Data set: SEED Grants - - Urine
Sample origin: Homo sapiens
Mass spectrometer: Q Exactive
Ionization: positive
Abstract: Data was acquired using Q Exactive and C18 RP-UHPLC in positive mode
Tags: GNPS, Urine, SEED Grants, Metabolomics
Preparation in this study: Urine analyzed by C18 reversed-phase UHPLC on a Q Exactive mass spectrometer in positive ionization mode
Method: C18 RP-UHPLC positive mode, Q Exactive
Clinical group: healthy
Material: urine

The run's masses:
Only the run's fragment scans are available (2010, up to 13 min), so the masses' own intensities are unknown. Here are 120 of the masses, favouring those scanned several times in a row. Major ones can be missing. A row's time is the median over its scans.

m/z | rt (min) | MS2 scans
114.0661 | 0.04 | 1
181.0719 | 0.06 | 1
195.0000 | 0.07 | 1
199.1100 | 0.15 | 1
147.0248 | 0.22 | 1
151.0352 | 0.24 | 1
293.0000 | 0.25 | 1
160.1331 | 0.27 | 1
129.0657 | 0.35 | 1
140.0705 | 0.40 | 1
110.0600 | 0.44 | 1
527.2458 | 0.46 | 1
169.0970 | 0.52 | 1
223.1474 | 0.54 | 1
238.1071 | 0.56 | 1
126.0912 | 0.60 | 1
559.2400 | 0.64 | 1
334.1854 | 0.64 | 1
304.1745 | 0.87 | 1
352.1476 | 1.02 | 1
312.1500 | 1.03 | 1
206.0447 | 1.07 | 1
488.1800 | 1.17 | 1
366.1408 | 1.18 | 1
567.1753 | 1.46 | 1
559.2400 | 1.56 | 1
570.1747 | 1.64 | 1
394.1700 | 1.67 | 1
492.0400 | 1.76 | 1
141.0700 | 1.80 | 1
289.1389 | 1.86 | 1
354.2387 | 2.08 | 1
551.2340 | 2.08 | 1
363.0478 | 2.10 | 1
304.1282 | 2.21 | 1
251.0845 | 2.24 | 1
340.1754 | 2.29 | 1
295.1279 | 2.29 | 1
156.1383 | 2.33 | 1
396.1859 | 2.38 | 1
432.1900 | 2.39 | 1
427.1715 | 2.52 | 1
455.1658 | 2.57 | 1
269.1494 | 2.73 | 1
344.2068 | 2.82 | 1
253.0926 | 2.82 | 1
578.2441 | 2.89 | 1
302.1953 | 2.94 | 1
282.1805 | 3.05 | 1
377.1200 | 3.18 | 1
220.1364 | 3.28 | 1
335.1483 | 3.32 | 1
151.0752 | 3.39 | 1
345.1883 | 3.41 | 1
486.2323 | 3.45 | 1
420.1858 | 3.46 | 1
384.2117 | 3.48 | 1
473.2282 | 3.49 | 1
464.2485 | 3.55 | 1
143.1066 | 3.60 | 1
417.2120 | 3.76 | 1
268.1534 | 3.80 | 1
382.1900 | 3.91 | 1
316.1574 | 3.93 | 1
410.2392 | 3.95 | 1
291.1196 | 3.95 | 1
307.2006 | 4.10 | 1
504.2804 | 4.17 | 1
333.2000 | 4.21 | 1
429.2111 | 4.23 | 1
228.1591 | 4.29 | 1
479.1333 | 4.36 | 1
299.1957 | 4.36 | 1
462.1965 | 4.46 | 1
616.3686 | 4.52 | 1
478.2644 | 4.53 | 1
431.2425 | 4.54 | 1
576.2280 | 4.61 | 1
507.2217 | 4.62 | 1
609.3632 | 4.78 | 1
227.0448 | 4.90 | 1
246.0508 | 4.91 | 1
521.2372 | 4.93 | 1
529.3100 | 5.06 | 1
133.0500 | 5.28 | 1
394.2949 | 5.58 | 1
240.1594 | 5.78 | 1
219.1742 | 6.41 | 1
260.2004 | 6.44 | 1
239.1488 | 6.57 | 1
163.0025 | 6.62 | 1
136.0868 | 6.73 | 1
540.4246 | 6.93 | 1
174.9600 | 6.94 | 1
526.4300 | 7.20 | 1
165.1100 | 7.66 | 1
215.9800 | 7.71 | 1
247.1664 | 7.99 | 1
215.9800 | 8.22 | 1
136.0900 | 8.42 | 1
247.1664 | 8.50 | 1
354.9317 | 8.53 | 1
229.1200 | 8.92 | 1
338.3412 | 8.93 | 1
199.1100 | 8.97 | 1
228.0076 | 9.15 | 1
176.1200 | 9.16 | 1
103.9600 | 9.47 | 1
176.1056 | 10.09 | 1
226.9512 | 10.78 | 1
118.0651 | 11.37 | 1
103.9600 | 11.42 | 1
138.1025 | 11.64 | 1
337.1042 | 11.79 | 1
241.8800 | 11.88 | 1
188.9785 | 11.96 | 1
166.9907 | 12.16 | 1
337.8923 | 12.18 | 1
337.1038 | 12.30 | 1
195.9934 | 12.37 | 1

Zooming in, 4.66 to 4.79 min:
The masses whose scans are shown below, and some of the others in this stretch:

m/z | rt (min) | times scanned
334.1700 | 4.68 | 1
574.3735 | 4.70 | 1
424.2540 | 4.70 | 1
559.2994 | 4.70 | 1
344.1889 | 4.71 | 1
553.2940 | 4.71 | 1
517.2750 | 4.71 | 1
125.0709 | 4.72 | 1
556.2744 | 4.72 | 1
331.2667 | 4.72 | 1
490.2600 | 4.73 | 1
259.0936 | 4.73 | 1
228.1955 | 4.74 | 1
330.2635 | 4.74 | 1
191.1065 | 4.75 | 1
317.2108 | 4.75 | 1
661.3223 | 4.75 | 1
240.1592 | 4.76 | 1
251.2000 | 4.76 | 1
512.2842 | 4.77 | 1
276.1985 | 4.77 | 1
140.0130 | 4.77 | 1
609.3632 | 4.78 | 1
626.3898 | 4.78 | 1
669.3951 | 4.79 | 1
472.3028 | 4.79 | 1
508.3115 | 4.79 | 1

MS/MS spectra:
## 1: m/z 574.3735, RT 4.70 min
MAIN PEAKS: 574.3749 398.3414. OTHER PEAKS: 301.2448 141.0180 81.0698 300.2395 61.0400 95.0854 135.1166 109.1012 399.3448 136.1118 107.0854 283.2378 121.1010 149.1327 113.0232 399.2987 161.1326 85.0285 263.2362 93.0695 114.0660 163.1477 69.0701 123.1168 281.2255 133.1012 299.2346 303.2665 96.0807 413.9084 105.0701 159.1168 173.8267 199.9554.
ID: Tentative composition C33H52NO7+. Estimated probability 0.56.
Assigned peaks:
- 69.0701: C5H9+
- 81.0698: C6H9+
- 85.0285: C4H5O2+
- 93.0695: C7H9+
- 95.0854: C7H11+
- 96.0807: C6H10N+
- 107.0854: C8H11+
- 109.1012: C8H13+
- 113.0232: C5H5O3+
- 121.1010: C9H13+
- 123.1168: C9H15+
- 133.1012: C10H13+
- 135.1166: C10H15+
- 136.1118: C9H14N+
- 141.0180: C6H5O4+
- 149.1327: C11H17+
- 161.1326: C12H17+
- 163.1477: C12H19+
- 263.2362: C18H31O+
- 281.2255: C21H29+
- 398.3414: C27H44NO+
- 574.3749: C33H52NO7+ (precursor)

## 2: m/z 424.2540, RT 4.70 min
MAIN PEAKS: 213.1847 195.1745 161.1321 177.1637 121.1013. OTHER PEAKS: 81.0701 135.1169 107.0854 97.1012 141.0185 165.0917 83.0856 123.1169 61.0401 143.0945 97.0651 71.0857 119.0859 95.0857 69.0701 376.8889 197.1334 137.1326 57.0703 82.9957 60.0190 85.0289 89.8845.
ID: Formula candidates: C19H38NO9+ 0.76. The first would be C19H34O9 as [M+NH4]+. Under C19H38NO9+: assigned ions: 213.1847 C13H25O2+, 197.1334 C15H17+, 195.1745 C13H23O+, 177.1637 C13H21+, 165.0917 C10H13O2+, 161.1321 C12H17+, 141.0185 C6H5O4+, 137.1326 C10H17+, 135.1169 C10H15+, 123.1169 C9H15+, 121.1013 C9H13+, 119.0859 C9H11+, 107.0854 C8H11+, 97.1012 C7H13+, 97.0651 C6H9O+, 95.0857 C7H11+, 85.0289 C4H5O2+, 83.0856 C6H11+, 81.0701 C6H9+, 71.0857 C5H11+, 69.0701 C5H9+, 57.0703 C4H9+. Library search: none.

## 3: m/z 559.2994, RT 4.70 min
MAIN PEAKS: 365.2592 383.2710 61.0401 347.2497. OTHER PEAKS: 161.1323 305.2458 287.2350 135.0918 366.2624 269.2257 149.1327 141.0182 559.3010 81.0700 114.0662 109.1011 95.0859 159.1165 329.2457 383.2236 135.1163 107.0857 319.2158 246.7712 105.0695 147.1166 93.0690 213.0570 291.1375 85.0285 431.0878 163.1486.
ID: Tentative composition C30H43N2O8+. Estimated probability 0.68.
Assigned peaks:
- 81.0700: C6H9+
- 85.0285: C4H5O2+
- 93.0690: C7H9+
- 95.0859: C7H11+
- 105.0695: C8H9+
- 107.0857: C8H11+
- 109.1011: C8H13+
- 135.0918: C8H11N2+
- 135.1163: C10H15+
- 141.0182: C6H5O4+
- 147.1166: C11H15+
- 149.1327: C11H17+
- 159.1165: C12H15+
- 161.1323: C12H17+
- 269.2257: C20H29+
- 291.1375: C20H19O2+
- 305.2458: C20H33O2+
- 319.2158: C22H27N2+
- 329.2457: C22H33O2+
- 347.2497: C24H31N2+
- 365.2592: C24H33N2O+
- 383.2710: C24H35N2O2+
- 559.3010: C30H43N2O8+ (precursor)

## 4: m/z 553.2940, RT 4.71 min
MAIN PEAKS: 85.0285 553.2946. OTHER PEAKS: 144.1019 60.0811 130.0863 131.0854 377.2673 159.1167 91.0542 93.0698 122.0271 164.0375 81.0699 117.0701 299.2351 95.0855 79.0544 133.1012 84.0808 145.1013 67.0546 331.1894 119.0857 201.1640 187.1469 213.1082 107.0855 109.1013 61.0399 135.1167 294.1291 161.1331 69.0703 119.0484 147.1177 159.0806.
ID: Small ions: 159.1167 C12H15+, 144.1019 C7H14NO2+, 131.0854 C10H11+, 130.0863 C6H12NO2+, 93.0698 C7H9+, 91.0542 C7H7+, 85.0285 C4H5O2+, 81.0699 C6H9+, 60.0811 C3H10N+. Possible markers: 85.0285 (the acylcarnitine marker). Formula candidates: C28H45N2O7S+ 0.28. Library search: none.

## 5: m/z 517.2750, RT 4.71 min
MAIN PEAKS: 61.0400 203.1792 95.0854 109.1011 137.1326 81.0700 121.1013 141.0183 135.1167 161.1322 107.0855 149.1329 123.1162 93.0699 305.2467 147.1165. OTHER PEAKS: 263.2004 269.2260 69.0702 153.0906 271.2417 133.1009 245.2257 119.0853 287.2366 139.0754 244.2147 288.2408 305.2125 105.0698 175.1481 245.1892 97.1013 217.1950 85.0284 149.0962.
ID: Small ions: 161.1322 C12H17+, 149.1329 C11H17+, 149.0962 C10H13O+, 147.1165 C11H15+, 137.1326 C10H17+, 135.1167 C10H15+, 133.1009 C10H13+, 123.1162 C9H15+, 121.1013 C9H13+, 119.0853 C9H11+, 109.1011 C8H13+, 107.0855 C8H11+, 105.0698 C8H9+, 97.1013 C7H13+, 95.0854 C7H11+, 93.0699 C7H9+, 85.0284 C4H5O2+, 81.0700 C6H9+, 69.0702 C5H9+. Formula candidates: C24H41N2O10+ 0.37. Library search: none.

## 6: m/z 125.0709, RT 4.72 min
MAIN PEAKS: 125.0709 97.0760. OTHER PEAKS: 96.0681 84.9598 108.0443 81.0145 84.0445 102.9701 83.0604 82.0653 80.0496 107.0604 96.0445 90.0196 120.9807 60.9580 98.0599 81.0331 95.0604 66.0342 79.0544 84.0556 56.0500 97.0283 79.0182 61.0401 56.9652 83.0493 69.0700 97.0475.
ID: C6H9N2O+; most likely C6H8N2O as [M+H]+. No structure assigned. Estimated probability 0.81.
Assigned peaks:
- 80.0496: C5H6N+
- 81.0331: C5H5O+
- 82.0653: C5H8N+
- 83.0604: C4H7N2+
- 84.0445: C4H6NO+
- 95.0604: C5H7N2+
- 96.0445: C5H6NO+
- 97.0760: C5H9N2+
- 98.0599: C5H8NO+
- 107.0604: C6H7N2+
- 108.0443: C6H6NO+
- 125.0709: C6H9N2O+ (precursor)

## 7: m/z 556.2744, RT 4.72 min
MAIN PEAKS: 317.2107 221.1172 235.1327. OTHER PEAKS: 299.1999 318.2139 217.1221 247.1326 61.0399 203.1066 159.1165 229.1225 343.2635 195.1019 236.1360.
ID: Tentative composition C27H42NO11+. This ion alone may not settle the call. Estimated probability 0.82.
Assigned peaks:
- 159.1165: C12H15+
- 203.1066: C13H15O2+
- 217.1221: C14H17O2+
- 221.1172: C13H17O3+
- 235.1327: C14H19O3+
- 247.1326: C15H19O3+
- 299.1999: C20H27O2+
- 317.2107: C20H29O3+

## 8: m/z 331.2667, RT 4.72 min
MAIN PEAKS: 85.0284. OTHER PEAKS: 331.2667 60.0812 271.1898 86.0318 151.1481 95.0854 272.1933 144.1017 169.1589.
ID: Composition C18H36NO4+; not identified further. Estimated probability 0.98. Likely class: Fatty Acyls. What was isolated is the M+1 isotope of that ion.

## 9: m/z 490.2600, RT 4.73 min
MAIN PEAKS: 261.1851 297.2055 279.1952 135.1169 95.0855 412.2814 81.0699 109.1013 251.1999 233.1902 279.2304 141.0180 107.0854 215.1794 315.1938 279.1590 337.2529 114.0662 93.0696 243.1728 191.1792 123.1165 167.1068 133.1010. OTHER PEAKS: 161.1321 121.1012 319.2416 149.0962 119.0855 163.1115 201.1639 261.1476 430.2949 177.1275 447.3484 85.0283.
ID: Small ions: 161.1321 C12H17+, 149.0962 C10H13O+, 135.1169 C10H15+, 133.1010 C10H13+, 123.1165 C9H15+, 121.1012 C9H13+, 119.0855 C9H11+, 114.0662 C4H8N3O+, 109.1013 C8H13+, 107.0854 C8H11+, 95.0855 C7H11+, 93.0696 C7H9+, 85.0283 C4H5O2+, 81.0699 C6H9+. Formula candidates: C27H40NO5S+ 0.14. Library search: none.

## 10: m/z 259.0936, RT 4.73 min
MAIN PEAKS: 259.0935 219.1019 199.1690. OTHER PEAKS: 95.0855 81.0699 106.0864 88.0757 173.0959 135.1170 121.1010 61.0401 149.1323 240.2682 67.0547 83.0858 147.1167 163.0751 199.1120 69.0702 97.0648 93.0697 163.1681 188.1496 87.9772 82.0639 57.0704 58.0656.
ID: Composition C13H16NaO4+; not identified further. This ion alone may not settle the call. Estimated probability 0.91.
Assigned peaks:
- 57.0704: C4H9+
- 67.0547: C5H7+
- 69.0702: C5H9+
- 81.0699: C6H9+
- 83.0858: C6H11+
- 93.0697: C7H9+
- 95.0855: C7H11+
- 97.0648: C6H9O+
- 121.1010: C9H13+
- 135.1170: C10H15+
- 147.1167: C11H15+
- 163.0751: C10H11O2+
- 173.0959: C12H13O+
- 219.1019: C13H15O3+
- 259.0935: C13H16NaO4+ (precursor)

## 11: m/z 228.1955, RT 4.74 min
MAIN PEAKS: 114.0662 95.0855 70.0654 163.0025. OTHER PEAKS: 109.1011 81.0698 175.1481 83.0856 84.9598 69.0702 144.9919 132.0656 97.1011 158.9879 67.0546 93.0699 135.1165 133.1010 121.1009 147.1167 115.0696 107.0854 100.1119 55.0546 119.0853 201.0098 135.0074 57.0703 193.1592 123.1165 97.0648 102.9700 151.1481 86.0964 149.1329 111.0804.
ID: Composition C13H26NO2+; not identified further. Estimated probability 0.93.
Assigned peaks:
- 55.0546: C4H7+
- 57.0703: C4H9+
- 67.0546: C5H7+
- 69.0702: C5H9+
- 70.0654: C4H8N+
- 81.0698: C6H9+
- 83.0856: C6H11+
- 86.0964: C5H12N+
- 93.0699: C7H9+
- 95.0855: C7H11+
- 97.0648: C6H9O+
- 97.1011: C7H13+
- 100.1119: C6H14N+
- 107.0854: C8H11+
- 109.1011: C8H13+
- 119.0853: C9H11+
- 121.1009: C9H13+
- 123.1165: C9H15+
- 133.1010: C10H13+
- 135.1165: C10H15+
- 147.1167: C11H15+
- 149.1329: C11H17+
- 151.1481: C11H19+
- 175.1481: C13H19+
- 193.1592: C13H21O+

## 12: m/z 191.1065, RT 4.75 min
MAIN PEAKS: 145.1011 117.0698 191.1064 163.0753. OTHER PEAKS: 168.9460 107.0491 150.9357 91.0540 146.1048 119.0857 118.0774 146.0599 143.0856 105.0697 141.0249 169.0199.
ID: Composition C12H15O2+; not identified further. Possibly formed in the source. Estimated probability 1.00.
Assigned peaks:
- 91.0540: C7H7+
- 107.0491: C7H7O+
- 117.0698: C9H9+
- 119.0857: C9H11+
- 145.1011: C11H13+
- 163.0753: C10H11O2+
- 191.1064: C12H15O2+ (precursor)

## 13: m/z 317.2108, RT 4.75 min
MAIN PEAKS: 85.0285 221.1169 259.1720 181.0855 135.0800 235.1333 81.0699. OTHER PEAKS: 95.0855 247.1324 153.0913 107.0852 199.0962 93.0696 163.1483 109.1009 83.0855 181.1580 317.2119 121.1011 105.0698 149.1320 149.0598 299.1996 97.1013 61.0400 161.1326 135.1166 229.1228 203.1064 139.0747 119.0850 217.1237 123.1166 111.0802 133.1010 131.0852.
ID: Composition C20H29O3+; not identified further. Estimated probability 1.00.
Assigned peaks:
- 81.0699: C6H9+
- 83.0855: C6H11+
- 85.0285: C4H5O2+
- 93.0696: C7H9+
- 95.0855: C7H11+
- 97.1013: C7H13+
- 105.0698: C8H9+
- 107.0852: C8H11+
- 109.1009: C8H13+
- 111.0802: C7H11O+
- 119.0850: C9H11+
- 121.1011: C9H13+
- 123.1166: C9H15+
- 131.0852: C10H11+
- 133.1010: C10H13+
- 135.0800: C9H11O+
- 135.1166: C10H15+
- 139.0747: C8H11O2+
- 149.0598: C9H9O2+
- 149.1320: C11H17+
- 153.0913: C9H13O2+
- 161.1326: C12H17+
- 163.1483: C12H19+
- 181.0855: C10H13O3+
- 181.1580: C12H21O+
- 203.1064: C13H15O2+
- 221.1169: C13H17O3+
- 229.1228: C15H17O2+
- 235.1333: C14H19O3+
- 247.1324: C15H19O3+
- 299.1996: C20H27O2+
- 317.2119: C20H29O3+ (precursor)

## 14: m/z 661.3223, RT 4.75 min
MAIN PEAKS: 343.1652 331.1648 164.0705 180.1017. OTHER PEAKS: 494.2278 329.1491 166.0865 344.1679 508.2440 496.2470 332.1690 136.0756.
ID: Composition C36H45N4O8+; not identified further. Estimated probability 0.99. Likely class: Tetrapyrroles and derivatives.
Assigned peaks:
- 164.0705: C9H10NO2+
- 166.0865: C9H12NO2+
- 180.1017: C10H14NO2+
- 329.1491: C18H21N2O4+
- 331.1648: C18H23N2O4+
- 343.1652: C19H23N2O4+
- 494.2278: C27H32N3O6+
- 496.2470: C32H34NO4+
- 508.2440: C28H34N3O6+

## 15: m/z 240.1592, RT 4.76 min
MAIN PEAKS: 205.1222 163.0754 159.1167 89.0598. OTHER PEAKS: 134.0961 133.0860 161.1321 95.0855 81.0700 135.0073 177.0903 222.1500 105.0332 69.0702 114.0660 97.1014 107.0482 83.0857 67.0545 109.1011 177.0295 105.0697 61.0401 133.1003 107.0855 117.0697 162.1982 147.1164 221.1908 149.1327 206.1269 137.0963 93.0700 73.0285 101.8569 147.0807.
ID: Composition C13H22NO3+; not identified further. Estimated probability 1.00. Likely class: Phenylpropanoic acids.
Assigned peaks:
- 69.0702: C5H9+
- 81.0700: C6H9+
- 95.0855: C7H11+
- 105.0332: C7H5O+
- 159.1167: C12H15+
- 161.1321: C12H17+
- 163.0754: C10H11O2+
- 177.0903: C11H13O2+
- 205.1222: C13H17O2+
- 222.1500: C13H20NO2+

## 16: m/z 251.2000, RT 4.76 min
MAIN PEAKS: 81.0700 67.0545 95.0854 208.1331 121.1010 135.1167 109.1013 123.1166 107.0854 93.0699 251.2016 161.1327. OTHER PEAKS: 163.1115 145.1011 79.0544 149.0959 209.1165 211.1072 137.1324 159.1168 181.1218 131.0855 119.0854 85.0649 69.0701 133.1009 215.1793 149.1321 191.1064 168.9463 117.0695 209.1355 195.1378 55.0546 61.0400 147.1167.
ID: Composition C16H27O2+; not identified further. Estimated probability 1.00. Likely class: Fatty Acyls.
Assigned peaks:
- 55.0546: C4H7+
- 67.0545: C5H7+
- 69.0701: C5H9+
- 79.0544: C6H7+
- 81.0700: C6H9+
- 85.0649: C5H9O+
- 93.0699: C7H9+
- 95.0854: C7H11+
- 107.0854: C8H11+
- 109.1013: C8H13+
- 117.0695: C9H9+
- 119.0854: C9H11+
- 121.1010: C9H13+
- 123.1166: C9H15+
- 131.0855: C10H11+
- 133.1009: C10H13+
- 135.1167: C10H15+
- 137.1324: C10H17+
- 147.1167: C11H15+
- 149.0959: C10H13O+
- 149.1321: C11H17+
- 161.1327: C12H17+
- 163.1115: C11H15O+
- 181.1218: C11H17O2+
- 195.1378: C12H19O2+
- 215.1793: C16H23+
- 251.2016: C16H27O2+ (precursor)

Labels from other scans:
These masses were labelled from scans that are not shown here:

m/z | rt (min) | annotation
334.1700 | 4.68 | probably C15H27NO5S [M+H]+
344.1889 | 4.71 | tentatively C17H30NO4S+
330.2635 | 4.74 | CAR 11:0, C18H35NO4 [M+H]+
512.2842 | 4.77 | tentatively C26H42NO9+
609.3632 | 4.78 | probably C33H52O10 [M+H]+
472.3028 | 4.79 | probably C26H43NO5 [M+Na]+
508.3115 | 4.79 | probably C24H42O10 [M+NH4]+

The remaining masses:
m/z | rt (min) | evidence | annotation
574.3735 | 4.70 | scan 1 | tentatively C33H52NO7+
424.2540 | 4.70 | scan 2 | unlabelled
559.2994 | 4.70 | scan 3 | tentatively C30H43N2O8+
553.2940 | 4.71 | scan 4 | unlabelled
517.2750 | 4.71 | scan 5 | unlabelled
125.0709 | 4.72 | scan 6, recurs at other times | probably C6H8N2O [M+H]+ (perhaps background, or a peak's tail)
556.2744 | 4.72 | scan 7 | tentatively C27H42NO11+
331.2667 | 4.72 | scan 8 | perhaps an isotope peak of C18H36NO4+
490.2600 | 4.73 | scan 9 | unlabelled
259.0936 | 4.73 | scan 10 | probably C13H16NaO4+
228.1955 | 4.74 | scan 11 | C13H26NO2+
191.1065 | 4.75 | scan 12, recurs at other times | C12H15O2+ (perhaps background, or a peak's tail)
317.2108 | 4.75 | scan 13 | C20H29O3+
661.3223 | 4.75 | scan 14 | C36H45N4O8+
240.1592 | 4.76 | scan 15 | C13H22NO3+
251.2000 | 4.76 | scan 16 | C16H27O2+
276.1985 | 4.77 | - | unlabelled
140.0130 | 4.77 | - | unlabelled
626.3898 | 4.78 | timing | probably [M+NH4]+ of the molecule that gives 609.3632 (C33H52O10)
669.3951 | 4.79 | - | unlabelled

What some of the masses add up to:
- At 4.78 min, 2 masses probably come from one molecule, C33H52O10: 609.3632 [M+H]+ and 626.3898 [M+NH4]+.